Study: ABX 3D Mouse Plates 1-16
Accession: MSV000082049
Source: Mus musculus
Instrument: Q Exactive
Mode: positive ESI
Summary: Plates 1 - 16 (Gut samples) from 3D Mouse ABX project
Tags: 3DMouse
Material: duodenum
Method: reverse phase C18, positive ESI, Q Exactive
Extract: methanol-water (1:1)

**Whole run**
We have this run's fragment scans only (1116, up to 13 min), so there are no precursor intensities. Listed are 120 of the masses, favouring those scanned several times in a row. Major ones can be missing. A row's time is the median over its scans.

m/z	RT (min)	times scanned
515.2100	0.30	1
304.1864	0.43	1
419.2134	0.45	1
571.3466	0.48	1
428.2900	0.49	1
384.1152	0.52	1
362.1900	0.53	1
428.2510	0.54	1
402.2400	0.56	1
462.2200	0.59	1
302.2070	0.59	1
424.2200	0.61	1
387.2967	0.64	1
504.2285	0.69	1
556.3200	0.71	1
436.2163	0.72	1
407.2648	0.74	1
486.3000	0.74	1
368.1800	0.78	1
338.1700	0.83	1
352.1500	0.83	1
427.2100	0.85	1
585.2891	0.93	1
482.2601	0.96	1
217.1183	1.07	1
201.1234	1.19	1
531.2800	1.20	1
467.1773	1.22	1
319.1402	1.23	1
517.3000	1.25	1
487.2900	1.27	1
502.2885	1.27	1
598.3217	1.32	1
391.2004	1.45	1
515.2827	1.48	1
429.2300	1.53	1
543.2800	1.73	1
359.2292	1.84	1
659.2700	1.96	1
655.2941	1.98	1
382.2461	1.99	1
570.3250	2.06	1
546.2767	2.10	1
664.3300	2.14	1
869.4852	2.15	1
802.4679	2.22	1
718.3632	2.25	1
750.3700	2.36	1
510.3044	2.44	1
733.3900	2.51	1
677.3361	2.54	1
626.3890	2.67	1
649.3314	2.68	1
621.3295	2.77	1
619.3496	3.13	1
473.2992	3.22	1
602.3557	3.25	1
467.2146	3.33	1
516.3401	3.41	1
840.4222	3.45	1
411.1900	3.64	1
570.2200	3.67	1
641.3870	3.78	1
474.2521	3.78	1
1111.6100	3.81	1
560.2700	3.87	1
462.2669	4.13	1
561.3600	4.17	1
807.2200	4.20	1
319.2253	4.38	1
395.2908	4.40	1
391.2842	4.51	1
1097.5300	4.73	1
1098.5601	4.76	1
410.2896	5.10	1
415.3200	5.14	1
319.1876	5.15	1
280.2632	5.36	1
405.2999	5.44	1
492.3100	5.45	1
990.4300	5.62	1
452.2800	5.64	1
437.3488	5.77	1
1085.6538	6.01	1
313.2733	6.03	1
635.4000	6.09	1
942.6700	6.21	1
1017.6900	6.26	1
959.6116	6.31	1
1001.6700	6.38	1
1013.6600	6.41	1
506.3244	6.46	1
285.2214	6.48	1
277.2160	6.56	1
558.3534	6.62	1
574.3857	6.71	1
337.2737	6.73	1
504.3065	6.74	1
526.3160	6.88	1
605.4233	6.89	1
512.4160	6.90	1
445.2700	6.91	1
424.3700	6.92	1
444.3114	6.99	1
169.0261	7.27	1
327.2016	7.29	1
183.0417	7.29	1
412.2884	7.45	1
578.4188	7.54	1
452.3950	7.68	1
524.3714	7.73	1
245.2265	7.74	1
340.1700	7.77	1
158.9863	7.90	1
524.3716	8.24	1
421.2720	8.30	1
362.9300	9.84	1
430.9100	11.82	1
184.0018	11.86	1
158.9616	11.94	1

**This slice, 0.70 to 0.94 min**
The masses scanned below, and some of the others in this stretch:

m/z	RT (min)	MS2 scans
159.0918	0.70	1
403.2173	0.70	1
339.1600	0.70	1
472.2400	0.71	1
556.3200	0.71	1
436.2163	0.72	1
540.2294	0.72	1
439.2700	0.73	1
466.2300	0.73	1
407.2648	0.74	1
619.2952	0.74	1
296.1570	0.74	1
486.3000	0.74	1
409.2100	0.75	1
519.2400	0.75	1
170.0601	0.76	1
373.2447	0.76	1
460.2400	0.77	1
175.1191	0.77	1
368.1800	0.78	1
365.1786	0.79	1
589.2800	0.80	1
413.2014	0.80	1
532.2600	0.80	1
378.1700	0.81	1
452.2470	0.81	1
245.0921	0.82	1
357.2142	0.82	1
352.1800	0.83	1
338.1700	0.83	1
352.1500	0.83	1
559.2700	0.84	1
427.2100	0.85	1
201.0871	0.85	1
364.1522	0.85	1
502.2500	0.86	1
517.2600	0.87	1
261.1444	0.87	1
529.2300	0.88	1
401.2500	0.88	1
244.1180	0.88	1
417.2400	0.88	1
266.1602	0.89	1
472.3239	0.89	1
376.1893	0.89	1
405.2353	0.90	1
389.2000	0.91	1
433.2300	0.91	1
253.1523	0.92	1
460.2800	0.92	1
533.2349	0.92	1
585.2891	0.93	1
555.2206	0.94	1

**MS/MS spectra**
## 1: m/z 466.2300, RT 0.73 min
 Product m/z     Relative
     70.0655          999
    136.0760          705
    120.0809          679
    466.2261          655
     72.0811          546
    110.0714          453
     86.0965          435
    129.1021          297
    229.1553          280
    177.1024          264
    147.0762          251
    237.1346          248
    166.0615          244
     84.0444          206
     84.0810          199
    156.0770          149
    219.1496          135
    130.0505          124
By mass alone: 136.0760 C8H10NO+, 120.0809 C8H10N+, 110.0714 C5H8N3+, 72.0811 C4H10N+, 70.0655 C4H8N+. Formula candidates: C21H32N5O7+ 0.27. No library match.

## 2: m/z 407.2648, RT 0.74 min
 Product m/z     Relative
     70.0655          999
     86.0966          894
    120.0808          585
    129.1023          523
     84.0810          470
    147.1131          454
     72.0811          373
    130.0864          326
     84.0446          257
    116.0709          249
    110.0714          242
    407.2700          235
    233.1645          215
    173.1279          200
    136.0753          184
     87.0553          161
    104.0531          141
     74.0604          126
Likely formula C21H34N4O4 ([M+H]+, ion C21H35N4O4+). A better scan would help confirm this.
Structure candidates for C21H34N4O4 [M+H]+, most likely first: phenylalanylleucyllysine, CC(C)CC(NC(=O)C(N)Cc1ccccc1)C(=O)NC(CCCCN)C(=O)O, p=0.15; FIK, CCC(C)C(NC(=O)C(N)Cc1ccccc1)C(=O)NC(CCCCN)C(=O)O, p=0.11; none of these, p=0.74

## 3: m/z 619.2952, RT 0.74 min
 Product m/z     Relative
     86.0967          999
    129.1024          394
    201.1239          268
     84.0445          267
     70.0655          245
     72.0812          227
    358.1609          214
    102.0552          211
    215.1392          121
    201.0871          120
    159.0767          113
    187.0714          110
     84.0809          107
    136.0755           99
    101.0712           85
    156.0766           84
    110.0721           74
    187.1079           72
Likely formula C25H42N6O12 ([M+H]+, ion C25H43N6O12+). A better scan would help confirm this.

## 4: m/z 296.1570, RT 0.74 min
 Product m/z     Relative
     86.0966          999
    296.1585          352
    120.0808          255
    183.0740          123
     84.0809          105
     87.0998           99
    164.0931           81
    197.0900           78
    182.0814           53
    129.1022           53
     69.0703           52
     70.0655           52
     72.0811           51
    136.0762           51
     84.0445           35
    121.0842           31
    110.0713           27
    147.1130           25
Tentative composition C12H23N3NaO4+. This ion alone may not settle the call.

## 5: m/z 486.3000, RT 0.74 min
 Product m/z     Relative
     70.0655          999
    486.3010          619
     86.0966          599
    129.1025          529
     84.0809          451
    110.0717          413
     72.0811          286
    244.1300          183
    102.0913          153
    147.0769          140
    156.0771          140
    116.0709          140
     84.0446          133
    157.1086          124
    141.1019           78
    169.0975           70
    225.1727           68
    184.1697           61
By mass alone: 110.0717 C5H8N3+, 86.0966 C5H12N+, 84.0809 C5H10N+, 72.0811 C4H10N+, 70.0655 C4H8N+. Formula candidates: C24H44N3O5S+ 0.20. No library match.

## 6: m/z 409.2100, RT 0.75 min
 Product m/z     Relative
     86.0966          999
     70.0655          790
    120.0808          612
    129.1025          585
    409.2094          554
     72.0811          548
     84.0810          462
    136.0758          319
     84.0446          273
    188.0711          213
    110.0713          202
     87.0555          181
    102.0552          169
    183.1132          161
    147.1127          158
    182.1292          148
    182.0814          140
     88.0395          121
By mass alone: 120.0808 C8H10N+, 86.0966 C5H12N+, 84.0810 C5H10N+, 72.0811 C4H10N+, 70.0655 C4H8N+. No confident formula. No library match.

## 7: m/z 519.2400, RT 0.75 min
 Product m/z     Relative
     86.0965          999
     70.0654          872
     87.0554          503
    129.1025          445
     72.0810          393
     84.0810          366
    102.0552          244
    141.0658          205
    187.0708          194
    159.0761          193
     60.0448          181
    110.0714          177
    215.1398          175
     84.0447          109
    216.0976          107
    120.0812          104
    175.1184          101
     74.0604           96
Likely formula C20H34N6O10 ([M+H]+, ion C20H35N6O10+). A better scan would help confirm this.

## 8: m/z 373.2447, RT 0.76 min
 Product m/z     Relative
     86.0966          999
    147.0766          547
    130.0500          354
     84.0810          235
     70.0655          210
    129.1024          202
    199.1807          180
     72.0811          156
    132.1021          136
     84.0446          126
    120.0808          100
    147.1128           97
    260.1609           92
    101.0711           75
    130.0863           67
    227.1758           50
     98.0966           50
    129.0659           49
Assigned ions: 147.0766 C5H11N2O3+, 130.0500 C5H8NO3+, 86.0966 C5H12N+, 84.0810 C5H10N+. [M+H]+ of C17H32N4O5; a weak lead is Ile-Ile-Gln, CCC(C)C(N)C(=O)NC(C(=O)NC(CCC(N)=O)C(=O)O)C(C)CC or something close to it.
Structure candidates for C17H32N4O5 [M+H]+, most likely first: Ile-Ile-Gln, CCC(C)C(N)C(=O)NC(C(=O)NC(CCC(N)=O)C(=O)O)C(C)CC, p=0.16; Ile-Leu-Gln, CCC(C)C(N)C(=O)NC(CC(C)C)C(=O)NC(CCC(N)=O)C(=O)O, p=0.05; Leu-Ile-Gln, CCC(C)C(NC(=O)C(N)CC(C)C)C(=O)NC(CCC(N)=O)C(=O)O, p=0.04; Leu-Leu-Gln, CC(C)CC(N)C(=O)NC(CC(C)C)C(=O)NC(CCC(N)=O)C(=O)O, p=0.04; none of these, p=0.71

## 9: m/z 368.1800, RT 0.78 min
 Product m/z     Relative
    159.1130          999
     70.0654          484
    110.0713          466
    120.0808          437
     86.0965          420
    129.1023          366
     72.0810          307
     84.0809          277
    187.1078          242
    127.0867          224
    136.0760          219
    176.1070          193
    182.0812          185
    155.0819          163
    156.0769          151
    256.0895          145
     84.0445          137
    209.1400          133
Tentative composition C17H26N3O6+. The call may need more than this one scan.
Structure candidates for C17H25N3O6 [M+H]+, most likely first: Thr-Thr-Phe, CC(O)C(N)C(=O)NC(C(=O)NC(Cc1ccccc1)C(=O)O)C(C)O, p=0.28; none of these, p=0.72

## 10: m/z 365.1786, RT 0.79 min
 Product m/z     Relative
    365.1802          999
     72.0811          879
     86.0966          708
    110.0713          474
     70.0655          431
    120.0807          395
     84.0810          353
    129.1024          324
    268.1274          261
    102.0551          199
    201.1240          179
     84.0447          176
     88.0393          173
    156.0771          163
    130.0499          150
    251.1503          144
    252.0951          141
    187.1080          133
By mass alone: 120.0807 C8H10N+, 110.0713 C5H8N3+, 86.0966 C5H12N+, 72.0811 C4H10N+, 70.0655 C4H8N+. No confident formula. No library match.

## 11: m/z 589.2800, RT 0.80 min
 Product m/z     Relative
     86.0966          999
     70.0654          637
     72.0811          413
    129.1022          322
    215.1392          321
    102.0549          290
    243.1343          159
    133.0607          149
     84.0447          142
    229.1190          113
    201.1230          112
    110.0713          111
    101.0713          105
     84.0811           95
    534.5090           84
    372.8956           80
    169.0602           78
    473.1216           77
Tentative composition C24H41N6O11+. A better scan would help confirm this.

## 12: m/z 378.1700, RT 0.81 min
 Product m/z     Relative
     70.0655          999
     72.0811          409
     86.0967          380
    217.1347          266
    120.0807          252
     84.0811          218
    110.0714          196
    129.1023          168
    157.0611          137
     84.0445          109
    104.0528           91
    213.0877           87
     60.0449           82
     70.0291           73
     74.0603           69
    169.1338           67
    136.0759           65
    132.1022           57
Fragment formulas: 217.1347 C13H17N2O+, 86.0967 C5H12N+, 72.0811 C4H10N+, 70.0655 C4H8N+. Tentative composition C15H28N3O6S+.

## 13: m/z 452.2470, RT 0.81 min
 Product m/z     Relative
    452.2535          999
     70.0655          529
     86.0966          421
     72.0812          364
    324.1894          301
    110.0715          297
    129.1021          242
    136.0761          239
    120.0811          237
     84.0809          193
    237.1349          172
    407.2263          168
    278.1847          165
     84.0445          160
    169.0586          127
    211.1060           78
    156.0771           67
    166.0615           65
Mass differences fit CH3NO to 407.2263. By mass alone: 136.0761 C8H10NO+, 110.0715 C5H8N3+, 86.0966 C5H12N+, 72.0812 C4H10N+, 70.0655 C4H8N+. No confident formula. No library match.

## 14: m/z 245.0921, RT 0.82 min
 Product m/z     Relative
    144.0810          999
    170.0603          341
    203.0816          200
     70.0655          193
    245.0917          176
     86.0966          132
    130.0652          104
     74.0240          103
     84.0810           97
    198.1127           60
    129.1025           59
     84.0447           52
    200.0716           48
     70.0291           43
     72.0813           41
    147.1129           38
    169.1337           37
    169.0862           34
Mass differences fit C2H2O to 203.0816, C2H5NO2 to 170.0603. Ion formula C13H13N2O3+; adduct and structure open. A better scan would help confirm this.
Structure candidates for C13H12N2O3 [M+H]+, most likely first: 2-[2-(1H-indol-3-yl)-4-oxoazetidin-1-yl]acetic acid, O=C(O)CN1C(=O)CC1c1c[nH]c2ccccc12, p=0.10; O=Cn1c2c(c3ccccc31)CC(C(=O)O)NC2, p=0.07; none of these, p=0.83

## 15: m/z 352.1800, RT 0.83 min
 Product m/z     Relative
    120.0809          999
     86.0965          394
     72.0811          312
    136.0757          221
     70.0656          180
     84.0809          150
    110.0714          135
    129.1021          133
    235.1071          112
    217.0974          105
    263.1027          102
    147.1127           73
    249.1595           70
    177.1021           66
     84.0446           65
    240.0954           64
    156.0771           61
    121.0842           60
By mass alone: 136.0757 C8H10NO+, 120.0809 C8H10N+, 86.0965 C5H12N+, 72.0811 C4H10N+, 70.0656 C4H8N+. No confident formula. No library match.

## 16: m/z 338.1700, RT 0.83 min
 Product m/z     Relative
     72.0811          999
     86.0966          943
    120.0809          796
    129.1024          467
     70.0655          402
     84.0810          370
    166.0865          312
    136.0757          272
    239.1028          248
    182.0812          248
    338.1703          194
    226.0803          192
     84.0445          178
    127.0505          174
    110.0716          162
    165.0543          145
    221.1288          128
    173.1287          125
[M+H]+ of C16H23N3O5; a weak lead is Val-Gly-Tyr, CC(C)C(N)C(=O)NCC(=O)NC(Cc1ccc(O)cc1)C(=O)O or something close to it.
Structure candidates for C16H23N3O5 [M+H]+, most likely first: Val-Gly-Tyr, CC(C)C(N)C(=O)NCC(=O)NC(Cc1ccc(O)cc1)C(=O)O, p=0.34; Gly-Val-Tyr, CC(C)C(NC(=O)CN)C(=O)NC(Cc1ccc(O)cc1)C(=O)O, p=0.08; none of these, p=0.58

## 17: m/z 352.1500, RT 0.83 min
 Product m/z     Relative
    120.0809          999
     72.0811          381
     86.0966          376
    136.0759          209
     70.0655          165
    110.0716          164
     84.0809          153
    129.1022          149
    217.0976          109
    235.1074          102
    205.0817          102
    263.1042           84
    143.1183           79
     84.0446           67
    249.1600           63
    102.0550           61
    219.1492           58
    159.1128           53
Assigned product ions: 136.0759 C8H10NO+, 120.0809 C8H10N+, 86.0966 C5H12N+, 72.0811 C4H10N+. Likely Phe-Asp-Ala, CC(NC(=O)C(CC(=O)O)NC(=O)C(N)Cc1ccccc1)C(=O)O or a close isomer (C16H21N3O6, [M+H]+).

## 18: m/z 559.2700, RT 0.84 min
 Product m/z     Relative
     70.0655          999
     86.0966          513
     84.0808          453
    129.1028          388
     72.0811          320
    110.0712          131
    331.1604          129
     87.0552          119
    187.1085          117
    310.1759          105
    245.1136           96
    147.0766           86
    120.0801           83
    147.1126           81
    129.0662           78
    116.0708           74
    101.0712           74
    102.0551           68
Assigned product ions: 110.0712 C5H8N3+, 87.0552 C3H7N2O+, 86.0966 C5H12N+, 84.0808 C5H10N+, 72.0811 C4H10N+, 70.0655 C4H8N+. Tentative composition C23H39N6O10+.

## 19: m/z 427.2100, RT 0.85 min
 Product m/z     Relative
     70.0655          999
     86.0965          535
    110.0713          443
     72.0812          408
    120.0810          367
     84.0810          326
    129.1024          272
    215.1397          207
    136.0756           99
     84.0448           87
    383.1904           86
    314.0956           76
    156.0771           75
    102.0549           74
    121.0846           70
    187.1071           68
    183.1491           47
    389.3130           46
By mass alone: 120.0810 C8H10N+, 110.0713 C5H8N3+, 86.0965 C5H12N+, 72.0812 C4H10N+, 70.0655 C4H8N+. No confident formula. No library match.

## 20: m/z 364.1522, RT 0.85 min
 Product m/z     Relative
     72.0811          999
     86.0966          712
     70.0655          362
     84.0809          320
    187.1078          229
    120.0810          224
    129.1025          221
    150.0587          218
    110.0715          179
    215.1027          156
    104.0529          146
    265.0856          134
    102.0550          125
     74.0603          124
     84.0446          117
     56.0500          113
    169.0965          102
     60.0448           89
Likely formula C14H25N3O6S ([M+H]+, ion C14H26N3O6S+). A better scan would help confirm this.

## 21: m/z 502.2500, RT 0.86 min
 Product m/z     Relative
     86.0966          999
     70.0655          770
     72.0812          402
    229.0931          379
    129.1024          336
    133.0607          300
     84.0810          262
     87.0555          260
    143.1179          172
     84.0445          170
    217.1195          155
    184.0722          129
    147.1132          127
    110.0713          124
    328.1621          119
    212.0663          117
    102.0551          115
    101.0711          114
By mass alone: 87.0555 C3H7N2O+, 86.0966 C5H12N+, 84.0810 C5H10N+, 72.0812 C4H10N+, 70.0655 C4H8N+. No confident formula. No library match.

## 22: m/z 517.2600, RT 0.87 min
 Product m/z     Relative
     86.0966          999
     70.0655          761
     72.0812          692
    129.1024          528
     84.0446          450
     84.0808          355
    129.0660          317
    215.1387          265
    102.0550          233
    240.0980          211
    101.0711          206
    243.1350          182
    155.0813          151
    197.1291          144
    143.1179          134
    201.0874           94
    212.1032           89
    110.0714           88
By mass alone: 86.0966 C5H12N+, 84.0808 C5H10N+, 84.0446 C4H6NO+, 72.0812 C4H10N+, 70.0655 C4H8N+. No confident formula. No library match.

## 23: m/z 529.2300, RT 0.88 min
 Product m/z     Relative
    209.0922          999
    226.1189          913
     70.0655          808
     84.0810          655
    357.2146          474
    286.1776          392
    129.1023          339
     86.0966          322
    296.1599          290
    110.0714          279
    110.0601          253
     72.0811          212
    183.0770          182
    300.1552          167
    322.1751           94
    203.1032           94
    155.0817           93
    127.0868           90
By mass alone: 110.0714 C5H8N3+, 110.0601 C6H8NO+, 86.0966 C5H12N+, 84.0810 C5H10N+, 70.0655 C4H8N+. No confident formula. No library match.

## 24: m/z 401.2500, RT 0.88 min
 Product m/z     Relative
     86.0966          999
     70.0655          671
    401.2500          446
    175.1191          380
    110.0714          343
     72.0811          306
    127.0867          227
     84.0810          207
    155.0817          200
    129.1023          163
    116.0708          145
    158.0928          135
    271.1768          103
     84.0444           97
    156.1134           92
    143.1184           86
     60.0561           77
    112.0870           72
Assigned product ions: 86.0966 C5H12N+, 70.0655 C4H8N+. Tentative composition C17H33N6O5+.

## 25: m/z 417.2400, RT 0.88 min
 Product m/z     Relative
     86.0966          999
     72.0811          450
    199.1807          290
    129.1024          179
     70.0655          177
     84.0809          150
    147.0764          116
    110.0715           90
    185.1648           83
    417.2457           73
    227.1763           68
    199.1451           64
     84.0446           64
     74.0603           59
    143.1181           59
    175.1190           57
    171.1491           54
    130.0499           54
By mass alone: 147.0764 C5H11N2O3+, 86.0966 C5H12N+, 84.0809 C5H10N+, 72.0811 C4H10N+, 70.0655 C4H8N+. Formula candidates: C23H33N2O5+ 0.12. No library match.

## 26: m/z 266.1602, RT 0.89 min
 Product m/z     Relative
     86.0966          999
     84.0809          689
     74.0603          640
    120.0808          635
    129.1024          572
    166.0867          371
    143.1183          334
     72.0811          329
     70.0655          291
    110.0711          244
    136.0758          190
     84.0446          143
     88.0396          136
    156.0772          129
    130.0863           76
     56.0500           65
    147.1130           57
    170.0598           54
Mass differences fit C6H12O6 to 86.0966. By mass alone: 143.1183 C7H15N2O+, 86.0966 C5H12N+, 84.0809 C5H10N+, 74.0603 C3H8NO+, 72.0811 C4H10N+. Formula candidates: C11H24NO6+ 0.38; C12H20N5O2+ 0.11. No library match.

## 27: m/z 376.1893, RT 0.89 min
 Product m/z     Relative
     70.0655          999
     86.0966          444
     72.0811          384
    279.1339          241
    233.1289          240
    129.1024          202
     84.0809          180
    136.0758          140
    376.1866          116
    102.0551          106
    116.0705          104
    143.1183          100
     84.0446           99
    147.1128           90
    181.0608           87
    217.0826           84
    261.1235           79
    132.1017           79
By mass alone: 136.0758 C8H10NO+, 86.0966 C5H12N+, 84.0809 C5H10N+, 72.0811 C4H10N+, 70.0655 C4H8N+. Formula candidates: C16H30N3O5S+ 0.14. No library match.

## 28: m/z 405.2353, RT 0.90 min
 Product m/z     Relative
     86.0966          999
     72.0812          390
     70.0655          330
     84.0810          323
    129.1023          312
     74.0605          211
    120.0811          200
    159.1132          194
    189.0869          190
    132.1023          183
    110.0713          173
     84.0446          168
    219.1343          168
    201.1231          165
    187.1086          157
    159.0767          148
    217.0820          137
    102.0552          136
Assigned ions: 86.0966 C5H12N+, 72.0812 C4H10N+. Tentative composition C17H33N4O7+.

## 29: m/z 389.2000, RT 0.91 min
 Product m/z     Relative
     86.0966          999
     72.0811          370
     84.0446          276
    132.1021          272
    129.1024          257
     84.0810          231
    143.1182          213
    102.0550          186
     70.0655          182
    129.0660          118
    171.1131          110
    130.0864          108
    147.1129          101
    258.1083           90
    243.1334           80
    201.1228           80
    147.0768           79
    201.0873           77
By mass alone: 132.1021 C6H14NO2+, 86.0966 C5H12N+, 84.0810 C5H10N+, 84.0446 C4H6NO+, 72.0811 C4H10N+. No confident formula. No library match.

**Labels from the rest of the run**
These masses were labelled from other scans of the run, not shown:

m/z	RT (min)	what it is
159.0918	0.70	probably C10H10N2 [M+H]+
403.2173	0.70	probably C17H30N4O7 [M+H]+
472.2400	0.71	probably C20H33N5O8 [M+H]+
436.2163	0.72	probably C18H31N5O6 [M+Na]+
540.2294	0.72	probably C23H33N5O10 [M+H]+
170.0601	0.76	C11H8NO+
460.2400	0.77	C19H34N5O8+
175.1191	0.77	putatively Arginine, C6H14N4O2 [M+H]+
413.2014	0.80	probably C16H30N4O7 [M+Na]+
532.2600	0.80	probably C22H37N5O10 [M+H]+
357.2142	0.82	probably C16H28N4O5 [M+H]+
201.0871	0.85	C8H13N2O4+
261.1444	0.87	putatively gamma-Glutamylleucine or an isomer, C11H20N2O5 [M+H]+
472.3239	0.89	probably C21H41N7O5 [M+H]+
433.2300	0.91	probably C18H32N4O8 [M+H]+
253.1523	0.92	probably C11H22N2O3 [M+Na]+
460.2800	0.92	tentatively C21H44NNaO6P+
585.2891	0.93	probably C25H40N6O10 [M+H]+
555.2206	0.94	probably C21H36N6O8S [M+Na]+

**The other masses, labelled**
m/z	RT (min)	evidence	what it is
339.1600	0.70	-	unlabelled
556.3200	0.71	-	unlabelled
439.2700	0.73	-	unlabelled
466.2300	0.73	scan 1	unlabelled
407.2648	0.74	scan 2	probably C21H34N4O4 [M+H]+
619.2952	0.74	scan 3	probably C25H42N6O12 [M+H]+
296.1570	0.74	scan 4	tentatively C12H23N3NaO4+
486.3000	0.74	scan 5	unlabelled
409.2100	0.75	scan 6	unlabelled
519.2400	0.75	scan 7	probably C20H34N6O10 [M+H]+
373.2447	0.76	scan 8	tentatively Ile-Ile-Gln or an isomer, C17H32N4O5 [M+H]+
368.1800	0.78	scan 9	tentatively C17H26N3O6+
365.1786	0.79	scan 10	unlabelled
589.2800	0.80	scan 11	tentatively C24H41N6O11+
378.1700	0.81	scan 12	tentatively C15H28N3O6S+
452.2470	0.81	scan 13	unlabelled
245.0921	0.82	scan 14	probably C13H13N2O3+
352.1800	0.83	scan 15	unlabelled
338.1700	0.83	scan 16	tentatively Val-Gly-Tyr or an isomer, C16H23N3O5 [M+H]+
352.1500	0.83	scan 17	likely Phe-Asp-Ala or an isomer, C16H21N3O6 [M+H]+
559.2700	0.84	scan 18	tentatively C23H39N6O10+
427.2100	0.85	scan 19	unlabelled
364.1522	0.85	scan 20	probably C14H25N3O6S [M+H]+
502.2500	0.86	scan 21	unlabelled
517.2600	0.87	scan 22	unlabelled
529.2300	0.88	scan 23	unlabelled
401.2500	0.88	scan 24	tentatively C17H33N6O5+
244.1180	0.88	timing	probably [M+H-NH3]+ of the molecule that gives 261.1444 (putatively gamma-Glutamylleucine or an isomer)
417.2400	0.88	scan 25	unlabelled
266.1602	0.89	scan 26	unlabelled
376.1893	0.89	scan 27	unlabelled
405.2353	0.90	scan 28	tentatively C17H33N4O7+
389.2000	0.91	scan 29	unlabelled
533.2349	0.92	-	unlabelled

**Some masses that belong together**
- At 0.87 min, 2 masses probably come from one molecule, putatively gamma-Glutamylleucine or an isomer (C11H20N2O5): 261.1444 [M+H]+ and 244.1180 [M+H-NH3]+.